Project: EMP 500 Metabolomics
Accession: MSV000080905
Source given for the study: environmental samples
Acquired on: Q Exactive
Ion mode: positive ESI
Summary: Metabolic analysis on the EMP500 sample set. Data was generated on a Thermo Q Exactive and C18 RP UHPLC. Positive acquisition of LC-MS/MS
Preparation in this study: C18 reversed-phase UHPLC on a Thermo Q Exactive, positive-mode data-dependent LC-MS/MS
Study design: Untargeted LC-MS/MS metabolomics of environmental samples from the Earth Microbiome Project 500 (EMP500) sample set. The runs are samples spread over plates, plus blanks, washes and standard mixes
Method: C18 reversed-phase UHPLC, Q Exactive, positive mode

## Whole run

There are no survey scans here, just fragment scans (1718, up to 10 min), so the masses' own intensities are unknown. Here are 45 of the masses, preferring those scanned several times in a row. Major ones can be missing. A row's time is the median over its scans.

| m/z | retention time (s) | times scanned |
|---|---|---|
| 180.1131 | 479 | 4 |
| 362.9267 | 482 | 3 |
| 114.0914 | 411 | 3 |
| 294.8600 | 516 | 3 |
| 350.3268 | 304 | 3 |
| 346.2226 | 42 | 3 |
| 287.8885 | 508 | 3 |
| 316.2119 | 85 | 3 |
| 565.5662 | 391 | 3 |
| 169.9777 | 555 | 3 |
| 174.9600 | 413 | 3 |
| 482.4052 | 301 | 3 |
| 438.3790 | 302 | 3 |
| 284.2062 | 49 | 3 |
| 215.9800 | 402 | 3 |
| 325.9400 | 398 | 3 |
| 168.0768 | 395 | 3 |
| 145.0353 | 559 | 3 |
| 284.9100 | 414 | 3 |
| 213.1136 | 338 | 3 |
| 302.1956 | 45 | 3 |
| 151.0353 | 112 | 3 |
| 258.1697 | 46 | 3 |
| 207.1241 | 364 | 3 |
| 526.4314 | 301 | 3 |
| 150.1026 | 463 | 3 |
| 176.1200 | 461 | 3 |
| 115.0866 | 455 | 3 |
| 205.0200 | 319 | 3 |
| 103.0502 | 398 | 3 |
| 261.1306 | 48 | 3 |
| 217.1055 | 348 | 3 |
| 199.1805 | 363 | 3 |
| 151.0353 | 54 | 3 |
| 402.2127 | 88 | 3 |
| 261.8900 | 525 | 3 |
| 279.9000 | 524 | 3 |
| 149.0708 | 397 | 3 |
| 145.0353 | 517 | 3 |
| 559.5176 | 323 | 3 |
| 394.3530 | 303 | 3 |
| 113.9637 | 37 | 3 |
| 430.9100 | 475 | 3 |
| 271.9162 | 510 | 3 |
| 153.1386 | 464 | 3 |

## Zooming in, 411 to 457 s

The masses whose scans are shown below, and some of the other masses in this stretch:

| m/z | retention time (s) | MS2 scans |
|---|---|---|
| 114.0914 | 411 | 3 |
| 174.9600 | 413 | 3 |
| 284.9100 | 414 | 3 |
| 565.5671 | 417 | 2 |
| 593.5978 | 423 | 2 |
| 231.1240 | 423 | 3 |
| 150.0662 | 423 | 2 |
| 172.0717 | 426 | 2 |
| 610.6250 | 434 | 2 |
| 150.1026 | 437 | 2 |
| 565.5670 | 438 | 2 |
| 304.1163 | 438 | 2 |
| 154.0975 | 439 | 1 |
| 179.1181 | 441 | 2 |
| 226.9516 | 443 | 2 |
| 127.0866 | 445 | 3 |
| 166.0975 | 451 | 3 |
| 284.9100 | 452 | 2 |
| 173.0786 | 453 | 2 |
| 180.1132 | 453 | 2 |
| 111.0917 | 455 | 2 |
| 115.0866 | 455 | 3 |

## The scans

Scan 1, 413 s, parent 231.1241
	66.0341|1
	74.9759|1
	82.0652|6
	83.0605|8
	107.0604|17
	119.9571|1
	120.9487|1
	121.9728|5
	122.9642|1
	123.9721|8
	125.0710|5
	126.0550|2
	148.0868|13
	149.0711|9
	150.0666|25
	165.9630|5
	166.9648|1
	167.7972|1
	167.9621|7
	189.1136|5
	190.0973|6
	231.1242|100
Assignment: Fragment formulas: 150.0666 C7H8N3O+, 107.0604 C6H7N2+. Likely formula C12H14N4O ([M+H]+, ion C12H15N4O+).
Possible structures for C12H14N4O [M+H]+ (probability):
- 6% Cc1cc(-n2c(C)nc(C)cc2=O)nc(C)n1 (in silico)
- 4% Cc1cc(N2N=C(C3CC3)CC2=O)nc(C)n1
- 90% something else

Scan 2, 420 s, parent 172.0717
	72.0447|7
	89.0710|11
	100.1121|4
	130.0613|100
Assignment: Fragment formulas: 130.0613 C4H8N3O2+, 89.0710 C3H9N2O+. Likely formula C6H9N3O3 ([M+H]+, ion C6H10N3O3+).
Possible structures for C6H9N3O3 [M+H]+ (probability):
- 9% CC(=O)NC1CNC(=O)NC1=O (in silico)
- 8% N-(4-methyl-2,5-dioxoimidazolidin-4-yl)acetamide, CC(=O)NC1(C)NC(=O)NC1=O
- 7% N-[(2,5-dioxoimidazolidin-4-yl)methyl]acetamide, CC(=O)NCC1NC(=O)NC1=O
- 5% N-(3-methyl-2,5-dioxoimidazolidin-4-yl)acetamide, CC(=O)NC1C(=O)NC(=O)N1C
- 71% something else

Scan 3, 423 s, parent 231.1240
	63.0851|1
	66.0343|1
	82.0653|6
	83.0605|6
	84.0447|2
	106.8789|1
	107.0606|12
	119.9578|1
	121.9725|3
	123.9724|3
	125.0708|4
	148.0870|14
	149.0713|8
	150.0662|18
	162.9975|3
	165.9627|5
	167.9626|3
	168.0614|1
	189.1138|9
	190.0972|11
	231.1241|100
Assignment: Peaks explained: 150.0662 C7H8N3O+, 148.0870 C8H10N3+, 107.0606 C6H7N2+. Composition C12H15N4O+; not identified further.

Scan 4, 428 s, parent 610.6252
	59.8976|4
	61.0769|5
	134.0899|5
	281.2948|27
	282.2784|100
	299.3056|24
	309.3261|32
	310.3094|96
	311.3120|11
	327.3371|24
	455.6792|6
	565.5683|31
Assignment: Composition C38H80N3O2+; not identified further. This ion alone may not settle the call.

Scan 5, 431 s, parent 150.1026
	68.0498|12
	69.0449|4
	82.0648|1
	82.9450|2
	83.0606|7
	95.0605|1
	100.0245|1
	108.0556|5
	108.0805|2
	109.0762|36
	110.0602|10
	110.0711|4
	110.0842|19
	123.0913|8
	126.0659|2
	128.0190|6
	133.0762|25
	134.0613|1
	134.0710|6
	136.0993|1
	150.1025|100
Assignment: Composition C8H12N3+; not identified further.

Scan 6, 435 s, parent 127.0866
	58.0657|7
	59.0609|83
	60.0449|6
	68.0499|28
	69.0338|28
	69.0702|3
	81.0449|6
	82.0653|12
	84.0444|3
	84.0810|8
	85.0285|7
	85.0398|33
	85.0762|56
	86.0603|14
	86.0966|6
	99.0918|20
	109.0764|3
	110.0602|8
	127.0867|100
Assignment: Peaks explained: 85.0762 C4H9N2+, 59.0609 C2H7N2+. Likely formula C6H10N2O ([M+H]+, ion C6H11N2O+).
Possible structures for C6H10N2O [M+H]+ (probability):
- 45% 2,4-dimethyl-4,5-dihydro-1H-pyrimidin-6-one, CC1=NC(C)CC(=O)N1
- 6% 2-methyl-1,4,5,6-tetrahydro-1,3-diazepin-7-one, CC1=NCCCC(=O)N1
- 49% something else

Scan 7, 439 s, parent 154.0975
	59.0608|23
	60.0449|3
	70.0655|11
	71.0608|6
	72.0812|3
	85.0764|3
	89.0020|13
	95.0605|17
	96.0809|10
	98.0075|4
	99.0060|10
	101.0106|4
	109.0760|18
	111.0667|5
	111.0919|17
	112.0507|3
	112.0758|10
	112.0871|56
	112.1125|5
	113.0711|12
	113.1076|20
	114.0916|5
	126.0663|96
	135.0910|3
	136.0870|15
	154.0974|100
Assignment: Assigned product ions: 126.0663 C5H8N3O+, 112.0871 C5H10N3+, 109.0760 C6H9N2+, 59.0608 C2H7N2+. Composition C7H12N3O+; not identified further.

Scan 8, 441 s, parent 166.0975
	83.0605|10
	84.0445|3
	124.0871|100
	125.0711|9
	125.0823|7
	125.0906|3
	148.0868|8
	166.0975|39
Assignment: Peaks explained: 124.0871 C6H10N3+, 83.0605 C4H7N2+. Likely formula C8H11N3O ([M+H]+, ion C8H12N3O+).
Possible structures for C8H11N3O [M+H]+ (probability):
- 9% N-(2,5-dimethylpyrimidin-4-yl)acetamide, CC(=O)Nc1nc(C)ncc1C (in silico)
- 4% CC(=O)Nc1cnc(C)nc1C (in silico)
- 4% CC(=O)Nc1nc(C)cnc1C (in silico)
- 83% something else

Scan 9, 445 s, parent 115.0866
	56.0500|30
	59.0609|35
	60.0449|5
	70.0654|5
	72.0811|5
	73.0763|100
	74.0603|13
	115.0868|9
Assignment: Fragments: 74.0603 C3H8NO+, 73.0763 C3H9N2+, 59.0609 C2H7N2+, 56.0500 C3H6N+. Likely formula C5H10N2O ([M+H]+, ion C5H11N2O+).
Possible structures for C5H10N2O [M+H]+ (probability):
- 11% N-(1-aminopropylidene)acetamide, CCC(N)=NC(C)=O
- 5% N-ethanimidoyl-N-methylacetamide, CC(=N)N(C)C(C)=O
- 84% something else

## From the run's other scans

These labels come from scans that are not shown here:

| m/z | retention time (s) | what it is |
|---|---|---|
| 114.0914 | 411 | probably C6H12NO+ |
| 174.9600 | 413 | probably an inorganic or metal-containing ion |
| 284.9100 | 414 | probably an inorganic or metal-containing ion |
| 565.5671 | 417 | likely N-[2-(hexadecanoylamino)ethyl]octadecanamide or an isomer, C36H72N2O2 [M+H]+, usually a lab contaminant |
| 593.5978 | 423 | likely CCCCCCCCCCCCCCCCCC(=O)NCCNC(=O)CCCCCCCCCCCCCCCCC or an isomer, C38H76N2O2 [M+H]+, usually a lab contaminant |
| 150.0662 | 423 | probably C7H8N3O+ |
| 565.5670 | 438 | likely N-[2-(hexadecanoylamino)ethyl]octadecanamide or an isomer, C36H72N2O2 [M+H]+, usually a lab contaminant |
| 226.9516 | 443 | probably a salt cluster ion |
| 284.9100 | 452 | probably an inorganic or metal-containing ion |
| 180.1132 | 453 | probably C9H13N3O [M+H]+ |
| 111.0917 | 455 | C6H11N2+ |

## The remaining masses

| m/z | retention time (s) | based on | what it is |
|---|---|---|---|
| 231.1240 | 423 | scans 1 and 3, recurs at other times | probably C12H14N4O [M+H]+ (perhaps background, or a peak's tail) |
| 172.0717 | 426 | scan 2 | probably C6H9N3O3 [M+H]+ |
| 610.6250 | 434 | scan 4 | probably C38H80N3O2+ |
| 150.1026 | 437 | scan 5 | C8H12N3+ |
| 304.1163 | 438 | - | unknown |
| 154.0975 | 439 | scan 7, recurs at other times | C7H12N3O+ (perhaps background, or a peak's tail) |
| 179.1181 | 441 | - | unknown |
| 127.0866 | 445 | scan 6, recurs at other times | probably C6H10N2O [M+H]+ (perhaps background, or a peak's tail) |
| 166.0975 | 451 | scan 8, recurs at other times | probably C8H11N3O [M+H]+ (perhaps background, or a peak's tail) |
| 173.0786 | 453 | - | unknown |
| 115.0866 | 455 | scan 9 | probably C5H10N2O [M+H]+ |